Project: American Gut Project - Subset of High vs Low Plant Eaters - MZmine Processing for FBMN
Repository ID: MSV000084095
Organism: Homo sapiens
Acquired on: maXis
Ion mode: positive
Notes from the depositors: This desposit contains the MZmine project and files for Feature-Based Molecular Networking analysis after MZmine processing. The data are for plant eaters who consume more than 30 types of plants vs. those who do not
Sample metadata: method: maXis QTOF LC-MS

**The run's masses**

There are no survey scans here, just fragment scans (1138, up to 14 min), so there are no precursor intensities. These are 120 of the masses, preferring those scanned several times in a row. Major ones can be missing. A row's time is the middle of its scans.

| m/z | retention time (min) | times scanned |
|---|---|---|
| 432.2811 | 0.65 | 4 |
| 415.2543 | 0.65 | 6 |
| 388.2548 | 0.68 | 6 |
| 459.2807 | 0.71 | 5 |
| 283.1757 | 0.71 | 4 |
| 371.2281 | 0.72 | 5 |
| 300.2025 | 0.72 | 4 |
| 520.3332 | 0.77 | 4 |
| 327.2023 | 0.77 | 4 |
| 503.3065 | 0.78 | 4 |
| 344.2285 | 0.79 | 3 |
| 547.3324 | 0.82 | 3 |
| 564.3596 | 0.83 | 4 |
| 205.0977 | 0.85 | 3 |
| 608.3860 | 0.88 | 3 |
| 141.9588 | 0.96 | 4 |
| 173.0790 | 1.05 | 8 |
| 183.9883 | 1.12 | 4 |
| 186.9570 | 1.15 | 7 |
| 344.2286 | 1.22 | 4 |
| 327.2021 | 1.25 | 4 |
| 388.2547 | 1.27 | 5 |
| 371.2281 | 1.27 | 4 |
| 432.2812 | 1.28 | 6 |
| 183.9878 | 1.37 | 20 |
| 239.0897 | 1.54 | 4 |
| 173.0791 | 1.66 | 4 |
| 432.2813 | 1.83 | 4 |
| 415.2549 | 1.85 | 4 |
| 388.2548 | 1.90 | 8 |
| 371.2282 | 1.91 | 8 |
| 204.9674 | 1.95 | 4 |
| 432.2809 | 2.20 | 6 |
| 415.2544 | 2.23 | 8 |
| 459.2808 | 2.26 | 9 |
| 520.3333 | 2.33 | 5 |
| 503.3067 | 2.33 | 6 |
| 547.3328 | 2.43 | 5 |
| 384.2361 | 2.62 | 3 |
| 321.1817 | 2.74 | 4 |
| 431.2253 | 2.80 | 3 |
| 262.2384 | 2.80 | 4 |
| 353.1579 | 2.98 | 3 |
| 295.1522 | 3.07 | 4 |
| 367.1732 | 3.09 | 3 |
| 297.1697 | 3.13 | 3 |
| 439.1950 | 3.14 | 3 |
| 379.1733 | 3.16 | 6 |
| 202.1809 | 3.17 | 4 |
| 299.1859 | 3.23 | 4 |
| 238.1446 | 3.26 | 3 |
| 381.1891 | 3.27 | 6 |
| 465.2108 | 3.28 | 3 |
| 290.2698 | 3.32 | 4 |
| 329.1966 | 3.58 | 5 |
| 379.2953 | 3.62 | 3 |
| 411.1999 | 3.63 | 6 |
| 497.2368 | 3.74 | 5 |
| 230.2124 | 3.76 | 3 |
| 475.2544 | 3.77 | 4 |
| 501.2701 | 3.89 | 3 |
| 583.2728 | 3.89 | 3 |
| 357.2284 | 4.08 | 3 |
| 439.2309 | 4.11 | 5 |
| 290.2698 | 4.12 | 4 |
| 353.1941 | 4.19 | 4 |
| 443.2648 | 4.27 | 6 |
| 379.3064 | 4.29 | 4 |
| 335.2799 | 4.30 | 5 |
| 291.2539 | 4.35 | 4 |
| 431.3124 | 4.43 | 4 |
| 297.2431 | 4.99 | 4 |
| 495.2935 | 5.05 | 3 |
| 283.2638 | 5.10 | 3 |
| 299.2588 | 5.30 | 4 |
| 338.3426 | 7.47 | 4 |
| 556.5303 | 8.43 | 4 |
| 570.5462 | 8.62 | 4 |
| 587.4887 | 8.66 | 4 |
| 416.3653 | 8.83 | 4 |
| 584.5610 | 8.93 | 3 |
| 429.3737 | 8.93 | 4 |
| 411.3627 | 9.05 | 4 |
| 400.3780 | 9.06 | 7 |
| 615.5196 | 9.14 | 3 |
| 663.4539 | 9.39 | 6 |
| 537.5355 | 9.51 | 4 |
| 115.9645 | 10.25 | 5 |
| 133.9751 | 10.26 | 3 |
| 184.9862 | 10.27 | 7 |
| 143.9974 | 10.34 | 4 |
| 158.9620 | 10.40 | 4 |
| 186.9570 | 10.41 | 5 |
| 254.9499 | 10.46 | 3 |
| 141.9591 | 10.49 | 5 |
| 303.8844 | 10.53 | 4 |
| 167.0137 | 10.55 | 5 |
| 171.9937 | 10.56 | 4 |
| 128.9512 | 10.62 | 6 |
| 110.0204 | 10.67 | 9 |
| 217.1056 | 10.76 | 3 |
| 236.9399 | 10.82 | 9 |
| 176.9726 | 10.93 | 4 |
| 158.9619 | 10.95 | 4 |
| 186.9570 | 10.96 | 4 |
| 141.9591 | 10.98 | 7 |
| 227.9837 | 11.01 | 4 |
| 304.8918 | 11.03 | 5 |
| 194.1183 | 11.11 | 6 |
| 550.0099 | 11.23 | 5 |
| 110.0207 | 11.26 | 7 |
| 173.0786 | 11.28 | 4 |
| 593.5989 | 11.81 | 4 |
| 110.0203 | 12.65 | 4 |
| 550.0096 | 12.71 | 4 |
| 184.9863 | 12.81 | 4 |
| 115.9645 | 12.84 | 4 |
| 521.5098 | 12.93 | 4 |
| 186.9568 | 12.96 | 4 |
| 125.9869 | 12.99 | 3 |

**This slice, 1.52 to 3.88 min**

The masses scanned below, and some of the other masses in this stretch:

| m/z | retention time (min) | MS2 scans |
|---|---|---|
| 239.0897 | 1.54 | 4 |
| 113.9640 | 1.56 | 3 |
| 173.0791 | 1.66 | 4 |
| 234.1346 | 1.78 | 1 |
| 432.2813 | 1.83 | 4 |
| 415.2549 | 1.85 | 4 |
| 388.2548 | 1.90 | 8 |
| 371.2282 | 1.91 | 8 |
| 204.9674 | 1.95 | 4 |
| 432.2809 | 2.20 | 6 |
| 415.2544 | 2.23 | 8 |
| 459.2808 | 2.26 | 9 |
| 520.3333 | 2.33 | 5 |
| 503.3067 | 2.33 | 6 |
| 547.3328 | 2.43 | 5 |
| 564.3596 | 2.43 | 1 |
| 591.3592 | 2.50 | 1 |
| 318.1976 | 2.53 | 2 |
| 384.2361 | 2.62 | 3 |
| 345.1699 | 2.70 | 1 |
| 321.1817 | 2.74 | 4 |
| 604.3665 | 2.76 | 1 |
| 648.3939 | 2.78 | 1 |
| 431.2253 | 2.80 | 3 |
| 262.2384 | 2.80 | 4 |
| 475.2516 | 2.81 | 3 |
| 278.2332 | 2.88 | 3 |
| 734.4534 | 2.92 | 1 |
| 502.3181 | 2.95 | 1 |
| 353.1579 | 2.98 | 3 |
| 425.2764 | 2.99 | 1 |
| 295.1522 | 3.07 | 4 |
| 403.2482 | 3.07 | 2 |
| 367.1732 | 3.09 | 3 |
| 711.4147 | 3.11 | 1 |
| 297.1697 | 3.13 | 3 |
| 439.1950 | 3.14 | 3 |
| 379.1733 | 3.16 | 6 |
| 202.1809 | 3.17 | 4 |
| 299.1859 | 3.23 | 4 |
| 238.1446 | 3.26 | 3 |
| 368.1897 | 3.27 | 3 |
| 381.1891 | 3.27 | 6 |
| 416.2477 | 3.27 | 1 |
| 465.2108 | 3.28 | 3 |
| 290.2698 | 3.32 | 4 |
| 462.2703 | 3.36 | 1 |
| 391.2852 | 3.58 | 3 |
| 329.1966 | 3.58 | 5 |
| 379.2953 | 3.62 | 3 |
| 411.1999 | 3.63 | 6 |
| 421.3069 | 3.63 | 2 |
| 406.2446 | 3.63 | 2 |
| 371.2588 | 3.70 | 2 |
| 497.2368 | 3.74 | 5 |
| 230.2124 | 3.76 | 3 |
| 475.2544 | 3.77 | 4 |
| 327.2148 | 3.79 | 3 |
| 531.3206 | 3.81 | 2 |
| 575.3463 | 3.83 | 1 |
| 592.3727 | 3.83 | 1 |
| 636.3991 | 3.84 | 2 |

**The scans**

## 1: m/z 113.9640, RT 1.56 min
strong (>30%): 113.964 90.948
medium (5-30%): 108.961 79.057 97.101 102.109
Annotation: Probably not a sample metabolite as such: iron adduct ion, FeC2H4NO+. This scan alone may not settle the call.

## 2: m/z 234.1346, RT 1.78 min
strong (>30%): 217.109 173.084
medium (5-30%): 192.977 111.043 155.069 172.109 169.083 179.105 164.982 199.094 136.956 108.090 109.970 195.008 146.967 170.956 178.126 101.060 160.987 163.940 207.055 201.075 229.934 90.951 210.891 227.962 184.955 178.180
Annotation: [M+NH4]+ of C10H16O5; best candidate, uncertain: Lactone G (AA-DEG), O=C1CCCCC(=O)OCCOCCO1. The call may need more than this one scan.
Fragment ions: m/z 101.060 C5H9O2+; m/z 217.109 C10H17O5+ (NH3 lost)
Ranked candidates for C10H16O5 [M+NH4]+: Lactone G (AA-DEG), O=C1CCCCC(=O)OCCOCCO1 (0.54); other (0.46)

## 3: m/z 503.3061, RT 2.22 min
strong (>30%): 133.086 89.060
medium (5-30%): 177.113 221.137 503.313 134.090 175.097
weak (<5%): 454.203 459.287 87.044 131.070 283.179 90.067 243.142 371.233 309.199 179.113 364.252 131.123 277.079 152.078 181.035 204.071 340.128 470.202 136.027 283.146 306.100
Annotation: [M+H]+, C22H46O12, OCCOCCOCCOCCOCCOCCOCCOCCOCCOCCOCCO, undecaethylene glycol [level 2] Regioisomers cannot be ruled out by MS2. (Organic oxygen compounds > Organooxygen compounds).
Fragment ions: m/z 87.044 C4H7O2+; m/z 89.060 C4H9O2+ (piece *CCOCCO); m/z 131.070 C6H11O3+; m/z 133.086 C6H13O3+ (piece *CCOCCOCCO); m/z 175.097 C8H15O4+; m/z 177.113 C8H17O4+ (piece *CCOCCOCCOCCO); m/z 503.313 C22H47O12+ precursor

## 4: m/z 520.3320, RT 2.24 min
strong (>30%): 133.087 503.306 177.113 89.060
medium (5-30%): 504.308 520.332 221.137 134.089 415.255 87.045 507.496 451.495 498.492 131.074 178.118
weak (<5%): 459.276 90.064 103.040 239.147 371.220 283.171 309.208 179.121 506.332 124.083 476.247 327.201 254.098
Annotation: Appears at about the same time as scan 3, and the two masses fit one molecule, C22H46O12, as [M+H]+ there and [M+NH4]+ here. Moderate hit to undecaethylene glycol, OCCOCCOCCOCCOCCOCCOCCOCCOCCOCCOCCO; C22H46O12 as [M+NH4]+. The formula is firmer than the structure. Class: Organic oxygen compounds / Organooxygen compounds.
Fragment ions: m/z 87.045 C4H7O2+; m/z 89.060 C4H9O2+; m/z 133.087 C6H13O3+; m/z 177.113 C8H17O4+; m/z 503.306 C22H47O12+ (NH3 lost); m/z 520.332 C22H50NO12+ precursor

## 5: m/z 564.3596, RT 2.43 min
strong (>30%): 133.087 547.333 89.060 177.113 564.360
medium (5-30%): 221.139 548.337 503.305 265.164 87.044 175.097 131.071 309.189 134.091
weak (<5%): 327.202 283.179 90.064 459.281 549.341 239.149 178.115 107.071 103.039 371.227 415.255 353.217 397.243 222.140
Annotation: Level 3: C24H50O13 | [M+NH4]+ | dodecaethylene glycol or isomer | OCCOCCOCCOCCOCCOCCOCCOCCOCCOCCOCCOCCO. Compound class: Organooxygen compounds.
Fragment ions: m/z 87.044 C4H7O2+; m/z 89.060 C4H9O2+; m/z 131.071 C6H11O3+; m/z 133.087 C6H13O3+; m/z 175.097 C8H15O4+; m/z 177.113 C8H17O4+; m/z 221.139 C10H21O5+; m/z 265.164 C12H25O6+; m/z 503.305 C22H47O12+ (C2H7NO lost); m/z 547.333 C24H51O13+ (NH3 lost); m/z 564.360 C24H54NO13+ precursor

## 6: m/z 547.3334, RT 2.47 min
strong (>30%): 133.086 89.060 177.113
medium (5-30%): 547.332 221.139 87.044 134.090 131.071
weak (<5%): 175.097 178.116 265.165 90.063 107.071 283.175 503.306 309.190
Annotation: Appears at about the same time as scan 5, and together they fit one molecule, C24H50O13, as [M+NH4]+ there and [M+H]+ here. [M+H]+ of C24H50O13, probably dodecaethylene glycol, OCCOCCOCCOCCOCCOCCOCCOCCOCCOCCOCCOCCO. Likely class: Organooxygen compounds.
Fragment ions: m/z 87.044 C4H7O2+; m/z 89.060 C4H9O2+ (piece *CCOCCO); m/z 131.071 C6H11O3+; m/z 133.086 C6H13O3+ (piece *CCOCCOCCO); m/z 175.097 C8H15O4+; m/z 177.113 C8H17O4+ (piece *CCOCCOCCOCCO); m/z 221.139 C10H21O5+ (piece *CCOCCOCCOCCOCCO); m/z 547.332 C24H51O13+ precursor
Ranked candidates for C24H50O13 [M+H]+: dodecaethylene glycol, OCCOCCOCCOCCOCCOCCOCCOCCOCCOCCOCCOCCO (0.71); other (0.29)

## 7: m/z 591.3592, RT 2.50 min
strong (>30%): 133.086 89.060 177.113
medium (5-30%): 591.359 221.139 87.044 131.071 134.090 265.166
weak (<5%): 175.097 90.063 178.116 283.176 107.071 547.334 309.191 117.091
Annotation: C26H54O14, seen as [M+H]+. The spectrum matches HO-PEG13-OH, OCCOCCOCCOCCOCCOCCOCCOCCOCCOCCOCCOCCOCCO (MSI level 2).
Fragment ions: m/z 87.044 C4H7O2+; m/z 89.060 C4H9O2+ (piece *CCOCCO); m/z 117.091 C6H13O2+; m/z 131.071 C6H11O3+; m/z 133.086 C6H13O3+ (piece *CCOCCOCCO); m/z 175.097 C8H15O4+; m/z 177.113 C8H17O4+ (piece *CCOCCOCCOCCO); m/z 221.139 C10H21O5+ (piece *CCOCCOCCOCCOCCO); m/z 265.166 C12H25O6+ (piece *CCOCCOCCOCCOCCOCCO); m/z 591.359 C26H55O14+ precursor

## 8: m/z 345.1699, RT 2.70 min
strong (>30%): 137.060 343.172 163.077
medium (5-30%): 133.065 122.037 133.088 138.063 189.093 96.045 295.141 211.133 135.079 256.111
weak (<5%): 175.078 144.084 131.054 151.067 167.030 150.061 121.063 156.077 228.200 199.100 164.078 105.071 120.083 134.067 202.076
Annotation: C20H25O5+; most likely C20H24O5 as [M+H]+. No structure assigned.
Fragment ions: m/z 122.037 C7H6O2+•; m/z 133.065 C9H9O+; m/z 137.060 C8H9O2+; m/z 189.093 C12H13O2+; m/z 211.133 C12H19O3+
Ranked candidates: Secoisolariciresinol, COc1cc(CC(CO)C(CO)Cc2ccc(O)c(OC)c2)ccc1O as [M+H-H2O]+ (0.11); 3,4-Divanillyltetrahydrofuran, COc1cc(CC2COCC2Cc2ccc(O)c(OC)c2)ccc1O as [M+H]+ (0.07); C=CCC1CC2(C(C)Cc3ccc(OC)c(O)c3)OCOC2=CC1=O as [M+H]+ (0.05); other (0.77)

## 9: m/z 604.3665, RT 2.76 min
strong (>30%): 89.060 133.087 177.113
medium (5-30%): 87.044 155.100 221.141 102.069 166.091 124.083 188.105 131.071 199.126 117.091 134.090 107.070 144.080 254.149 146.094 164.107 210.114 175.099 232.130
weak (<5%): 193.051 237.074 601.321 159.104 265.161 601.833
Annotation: Fragments with one fitting formula: 133.087 C6H13O3+, 131.071 C6H11O3+, 107.070 C4H11O3+, 89.060 C4H9O2+, 87.044 C4H7O2+. Possible markers: 133.087 (polyethylene glycol unit), 89.060 (polyethylene glycol unit).

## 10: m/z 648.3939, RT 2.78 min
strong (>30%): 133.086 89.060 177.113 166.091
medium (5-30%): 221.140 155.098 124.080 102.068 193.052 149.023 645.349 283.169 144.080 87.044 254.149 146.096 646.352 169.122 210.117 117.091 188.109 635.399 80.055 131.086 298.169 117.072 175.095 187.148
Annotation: Fragments with one fitting formula: 146.096 C10H12N+, 144.080 C10H10N+, 131.086 C10H11+, 89.060 C4H9O2+, 87.044 C4H7O2+. Possible markers: 89.060 (polyethylene glycol unit).

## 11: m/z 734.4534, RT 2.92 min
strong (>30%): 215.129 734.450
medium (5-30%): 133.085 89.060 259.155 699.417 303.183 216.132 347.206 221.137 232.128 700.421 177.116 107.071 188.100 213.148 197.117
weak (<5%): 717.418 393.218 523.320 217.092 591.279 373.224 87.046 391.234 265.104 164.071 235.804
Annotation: C33H68NO16+; most likely C33H64O16 as [M+NH4]+. No structure assigned.
Fragment ions: m/z 89.060 C4H9O2+; m/z 107.071 C4H11O3+; m/z 133.085 C6H13O3+; m/z 197.117 C11H17O3+; m/z 213.148 C12H21O3+; m/z 215.129 C11H19O4+; m/z 259.155 C13H23O5+; m/z 303.183 C15H27O6+; m/z 347.206 C17H31O7+; m/z 373.224 C19H33O7+; m/z 391.234 C19H35O8+; m/z 699.417 C33H63O15+ (H2O + NH3 lost); m/z 734.450 C33H68NO16+ precursor
Ranked candidates for C33H64O16 [M+NH4]+: O=C(O)CCCCCCCC(=O)OCCOCCOCCOCCOCCOCCOCCOCCOCCOCCOCCOCCO (in silico) (0.19); other (0.81)

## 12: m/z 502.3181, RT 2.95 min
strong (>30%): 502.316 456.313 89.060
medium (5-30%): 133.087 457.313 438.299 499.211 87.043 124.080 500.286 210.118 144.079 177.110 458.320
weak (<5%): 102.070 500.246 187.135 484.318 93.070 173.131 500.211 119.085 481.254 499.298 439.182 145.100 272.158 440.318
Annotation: Best ion formula, uncertain: C29H44NO6+. This scan alone may not settle the call.
Fragment ions: m/z 87.043 C4H7O2+; m/z 93.070 C7H9+; m/z 119.085 C9H11+; m/z 440.318 C28H42NO3+ (CH2O3 lost); m/z 456.313 C28H42NO4+ (CH2O2 lost); m/z 502.316 C29H44NO6+ precursor

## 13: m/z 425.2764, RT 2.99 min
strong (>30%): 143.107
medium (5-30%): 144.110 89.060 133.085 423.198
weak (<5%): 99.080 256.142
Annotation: Fragments with one fitting formula: 143.107 C8H15O2+, 89.060 C4H9O2+.

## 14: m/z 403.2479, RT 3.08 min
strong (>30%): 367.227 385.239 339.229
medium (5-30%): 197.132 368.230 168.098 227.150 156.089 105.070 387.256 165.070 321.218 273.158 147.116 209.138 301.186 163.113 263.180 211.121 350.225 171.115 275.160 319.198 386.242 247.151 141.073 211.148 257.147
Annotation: Ion formula C24H35O5+; adduct and structure open.

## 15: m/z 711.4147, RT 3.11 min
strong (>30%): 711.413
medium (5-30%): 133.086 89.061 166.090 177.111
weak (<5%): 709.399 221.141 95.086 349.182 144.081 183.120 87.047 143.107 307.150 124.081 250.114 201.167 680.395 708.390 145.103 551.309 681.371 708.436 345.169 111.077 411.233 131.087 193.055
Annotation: Fragments with one fitting formula: 144.081 C10H10N+, 131.087 C10H11+, 95.086 C7H11+.

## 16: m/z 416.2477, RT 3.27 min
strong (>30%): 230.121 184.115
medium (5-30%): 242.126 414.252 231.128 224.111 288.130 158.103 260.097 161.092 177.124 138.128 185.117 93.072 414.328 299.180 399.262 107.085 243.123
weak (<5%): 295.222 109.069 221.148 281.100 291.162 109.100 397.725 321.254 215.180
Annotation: Fragments with one fitting formula: 161.092 C6H13N2O3+, 138.128 C9H16N+, 107.085 C8H11+.

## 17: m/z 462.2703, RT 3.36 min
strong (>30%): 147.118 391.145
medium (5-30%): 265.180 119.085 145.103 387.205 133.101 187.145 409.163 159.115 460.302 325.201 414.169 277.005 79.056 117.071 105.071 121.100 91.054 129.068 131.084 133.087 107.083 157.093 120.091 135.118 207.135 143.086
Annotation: Best ion formula, uncertain: C22H40NO9+.

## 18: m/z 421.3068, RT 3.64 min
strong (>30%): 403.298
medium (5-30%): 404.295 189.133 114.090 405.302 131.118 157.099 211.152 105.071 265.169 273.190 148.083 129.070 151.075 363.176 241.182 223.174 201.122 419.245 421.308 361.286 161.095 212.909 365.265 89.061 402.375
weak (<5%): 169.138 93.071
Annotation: Best ion formula, uncertain: C24H41N2O4+.
Fragment ions: m/z 93.071 C7H9+; m/z 105.071 C8H9+; m/z 129.070 C10H9+; m/z 131.118 C6H15N2O+; m/z 241.182 C14H25O3+; m/z 361.286 C22H37N2O2+ (C2H4O2 lost); m/z 403.298 C24H39N2O3+ (H2O lost); m/z 421.308 C24H41N2O4+ precursor
Ranked candidates for C24H37NO4 [M+NH4]+: Edifolone, CC12CCC3C(CC=C4CC5(CCC43CCN)OCCO5)C1CCC21OCCO1 (0.10); other (0.90)

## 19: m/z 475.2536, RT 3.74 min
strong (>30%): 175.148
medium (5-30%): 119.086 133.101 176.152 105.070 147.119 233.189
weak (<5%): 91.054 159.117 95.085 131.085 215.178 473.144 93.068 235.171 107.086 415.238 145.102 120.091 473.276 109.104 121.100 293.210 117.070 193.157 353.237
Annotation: Fragments with one fitting formula: 133.101 C10H13+, 119.086 C9H11+, 105.070 C8H9+. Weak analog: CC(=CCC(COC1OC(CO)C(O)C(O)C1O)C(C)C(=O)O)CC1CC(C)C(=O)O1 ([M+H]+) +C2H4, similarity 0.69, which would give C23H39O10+.

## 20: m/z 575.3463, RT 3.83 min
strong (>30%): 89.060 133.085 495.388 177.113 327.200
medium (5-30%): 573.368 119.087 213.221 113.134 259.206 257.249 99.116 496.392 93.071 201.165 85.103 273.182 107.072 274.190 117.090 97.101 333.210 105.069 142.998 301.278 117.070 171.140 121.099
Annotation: Tentatively CCCCCCCCCCCCOCCOCCOCCOCCOCCOCCOCCOS(=O)(=O)O or a related isomer (C26H54O11S, [M+H]+).
Fragment ions: m/z 89.060 C4H9O2+; m/z 93.071 C7H9+; m/z 97.101 C7H13+; m/z 99.116 C7H15+; m/z 105.069 C8H9+; m/z 113.134 C8H17+; m/z 117.070 C9H9+; m/z 117.090 C6H13O2+; m/z 119.087 C9H11+; m/z 142.998 C5H3O5+; m/z 177.113 C8H17O4+; m/z 201.165 C15H21+; m/z 257.249 C16H33O2+; m/z 259.206 C18H27O+; m/z 495.388 C26H55O8+ (SO3 lost)

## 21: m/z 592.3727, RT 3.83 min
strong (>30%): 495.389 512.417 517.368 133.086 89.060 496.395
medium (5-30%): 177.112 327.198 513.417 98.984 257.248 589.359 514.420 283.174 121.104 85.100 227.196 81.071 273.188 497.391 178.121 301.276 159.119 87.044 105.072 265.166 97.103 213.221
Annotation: Elutes with scan 20, and together they fit one molecule, C26H54O11S, as [M+H]+ there and [M+NH4]+ here. That would make the ion C26H58NO11S+.

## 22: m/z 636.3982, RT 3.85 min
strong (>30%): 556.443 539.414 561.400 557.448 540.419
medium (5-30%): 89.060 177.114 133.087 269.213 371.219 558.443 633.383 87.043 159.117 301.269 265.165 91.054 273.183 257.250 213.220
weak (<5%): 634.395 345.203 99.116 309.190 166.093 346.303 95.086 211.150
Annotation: Precursor loses SO3 to 556.443. Fragments with one fitting formula: 159.117 C12H15+, 133.087 C6H13O3+, 91.054 C7H7+, 89.060 C4H9O2+, 87.043 C4H7O2+. Possible markers: 133.087 (polyethylene glycol unit), 89.060 (polyethylene glycol unit).

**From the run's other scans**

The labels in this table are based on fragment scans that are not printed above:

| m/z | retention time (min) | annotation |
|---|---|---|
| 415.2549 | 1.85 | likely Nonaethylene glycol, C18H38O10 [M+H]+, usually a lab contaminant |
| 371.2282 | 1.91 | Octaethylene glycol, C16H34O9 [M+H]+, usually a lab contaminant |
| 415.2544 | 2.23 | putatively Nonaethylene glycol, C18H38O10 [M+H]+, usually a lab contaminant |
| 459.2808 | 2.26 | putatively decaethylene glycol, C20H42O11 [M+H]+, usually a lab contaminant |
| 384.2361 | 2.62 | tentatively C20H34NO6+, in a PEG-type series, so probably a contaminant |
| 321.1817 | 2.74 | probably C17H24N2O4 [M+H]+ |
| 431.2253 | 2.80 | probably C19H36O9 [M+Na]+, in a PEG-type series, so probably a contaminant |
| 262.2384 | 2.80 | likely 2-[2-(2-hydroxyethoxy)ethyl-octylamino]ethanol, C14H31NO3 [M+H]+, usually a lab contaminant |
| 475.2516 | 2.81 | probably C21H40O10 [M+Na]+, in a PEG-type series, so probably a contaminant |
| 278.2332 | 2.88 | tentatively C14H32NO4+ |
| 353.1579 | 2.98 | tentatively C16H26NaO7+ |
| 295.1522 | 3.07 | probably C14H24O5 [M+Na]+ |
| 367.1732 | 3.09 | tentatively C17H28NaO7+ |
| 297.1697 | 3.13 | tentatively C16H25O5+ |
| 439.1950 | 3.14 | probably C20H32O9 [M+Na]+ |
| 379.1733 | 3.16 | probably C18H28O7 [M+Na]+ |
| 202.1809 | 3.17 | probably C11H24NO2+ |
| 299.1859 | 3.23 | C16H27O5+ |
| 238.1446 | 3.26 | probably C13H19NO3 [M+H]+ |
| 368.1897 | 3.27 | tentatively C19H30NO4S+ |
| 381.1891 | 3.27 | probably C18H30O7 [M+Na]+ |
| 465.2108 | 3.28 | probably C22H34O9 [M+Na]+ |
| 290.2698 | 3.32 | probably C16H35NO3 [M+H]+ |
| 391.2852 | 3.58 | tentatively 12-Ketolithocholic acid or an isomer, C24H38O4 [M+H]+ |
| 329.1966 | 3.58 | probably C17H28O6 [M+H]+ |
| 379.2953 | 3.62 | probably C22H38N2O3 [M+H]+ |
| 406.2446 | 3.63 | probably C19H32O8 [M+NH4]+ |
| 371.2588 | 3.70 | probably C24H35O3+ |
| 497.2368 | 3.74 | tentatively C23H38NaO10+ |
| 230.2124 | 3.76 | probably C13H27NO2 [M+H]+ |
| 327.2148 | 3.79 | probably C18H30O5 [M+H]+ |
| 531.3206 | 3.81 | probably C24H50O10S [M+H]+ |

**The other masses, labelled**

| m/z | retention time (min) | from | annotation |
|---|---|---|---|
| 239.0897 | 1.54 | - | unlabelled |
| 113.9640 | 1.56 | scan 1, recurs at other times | probably an iron adduct ion (perhaps background, or a peak's tail) |
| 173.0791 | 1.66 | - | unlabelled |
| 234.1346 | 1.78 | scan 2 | tentatively Lactone G (AA-DEG), C10H16O5 [M+NH4]+, usually a lab contaminant |
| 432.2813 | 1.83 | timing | probably [M+NH4]+ of the molecule that gives 415.2549 (likely Nonaethylene glycol), usually a lab contaminant |
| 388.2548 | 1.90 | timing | probably [M+NH4]+ of the molecule that gives 371.2282 (Octaethylene glycol), usually a lab contaminant |
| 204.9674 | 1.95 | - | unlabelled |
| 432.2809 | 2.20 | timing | probably [M+NH4]+ of the molecule that gives 415.2544 (putatively Nonaethylene glycol), usually a lab contaminant |
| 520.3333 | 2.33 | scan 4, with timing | probably [M+NH4]+ of the molecule that gives 503.3067 (putatively undecaethylene glycol), usually a lab contaminant |
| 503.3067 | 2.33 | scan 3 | putatively undecaethylene glycol, C22H46O12 [M+H]+, usually a lab contaminant |
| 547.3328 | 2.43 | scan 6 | likely dodecaethylene glycol, C24H50O13 [M+H]+, usually a lab contaminant |
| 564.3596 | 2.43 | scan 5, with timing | probably [M+NH4]+ of the molecule that gives 547.3328 (likely dodecaethylene glycol), usually a lab contaminant |
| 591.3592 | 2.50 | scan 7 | putatively HO-PEG13-OH, C26H54O14 [M+H]+, usually a lab contaminant |
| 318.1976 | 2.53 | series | likely an ethoxylated polymer, one of a series with steps of C2H4O |
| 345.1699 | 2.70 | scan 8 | probably C20H24O5 [M+H]+ |
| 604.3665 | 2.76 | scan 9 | unlabelled |
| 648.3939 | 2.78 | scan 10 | unlabelled |
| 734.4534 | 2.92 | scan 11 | probably C33H64O16 [M+NH4]+ |
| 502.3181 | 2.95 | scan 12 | tentatively C29H44NO6+ |
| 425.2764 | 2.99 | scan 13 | unlabelled |
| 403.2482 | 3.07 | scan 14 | probably C24H35O5+ |
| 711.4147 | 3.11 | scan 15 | unlabelled |
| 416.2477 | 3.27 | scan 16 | unlabelled |
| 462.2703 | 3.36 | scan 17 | tentatively C22H40NO9+ |
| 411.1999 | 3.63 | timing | probably [M+Na]+ of the molecule that gives 406.2446 (C19H32O8) |
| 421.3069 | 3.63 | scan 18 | tentatively C24H41N2O4+ |
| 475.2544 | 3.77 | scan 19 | unlabelled |
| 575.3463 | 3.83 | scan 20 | tentatively CCCCCCCCCCCCOCCOCCOCCOCCOCCOCCOCCOS(=O)(=O)O or an isomer, C26H54O11S [M+H]+, usually a lab contaminant |
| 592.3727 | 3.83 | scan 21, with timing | probably [M+NH4]+ of the molecule that gives 575.3463 (tentatively CCCCCCCCCCCCOCCOCCOCCOCCOCCOCCOCCOS(=O)(=O)O or an isomer), usually a lab contaminant |
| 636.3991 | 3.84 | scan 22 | unlabelled |

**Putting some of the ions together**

- At 1.85 min, 2 masses probably come from one molecule, likely Nonaethylene glycol (C18H38O10), usually a lab contaminant: 415.2549 [M+H]+ and 432.2813 [M+NH4]+.
- At 1.91 min, 2 masses probably come from one molecule, Octaethylene glycol (C16H34O9), usually a lab contaminant: 371.2282 [M+H]+ and 388.2548 [M+NH4]+.
- At 2.23 min, 2 masses probably come from one molecule, putatively Nonaethylene glycol (C18H38O10), usually a lab contaminant: 415.2544 [M+H]+ and 432.2809 [M+NH4]+.
- At 2.33 min, 2 masses probably come from one molecule, putatively undecaethylene glycol (C22H46O12), usually a lab contaminant: 503.3067 [M+H]+ and 520.3333 [M+NH4]+.
- At 2.43 min, 2 masses probably come from one molecule, likely dodecaethylene glycol (C24H50O13), usually a lab contaminant: 547.3328 [M+H]+ and 564.3596 [M+NH4]+.
- At 3.63 min, 2 masses probably come from one molecule, C19H32O8: 406.2446 [M+NH4]+ and 411.1999 [M+Na]+.
- At 3.83 min, 2 masses probably come from one molecule, tentatively CCCCCCCCCCCCOCCOCCOCCOCCOCCOCCOCCOS(=O)(=O)O or an isomer (C26H54O11S), usually a lab contaminant: 575.3463 [M+H]+ and 592.3727 [M+NH4]+.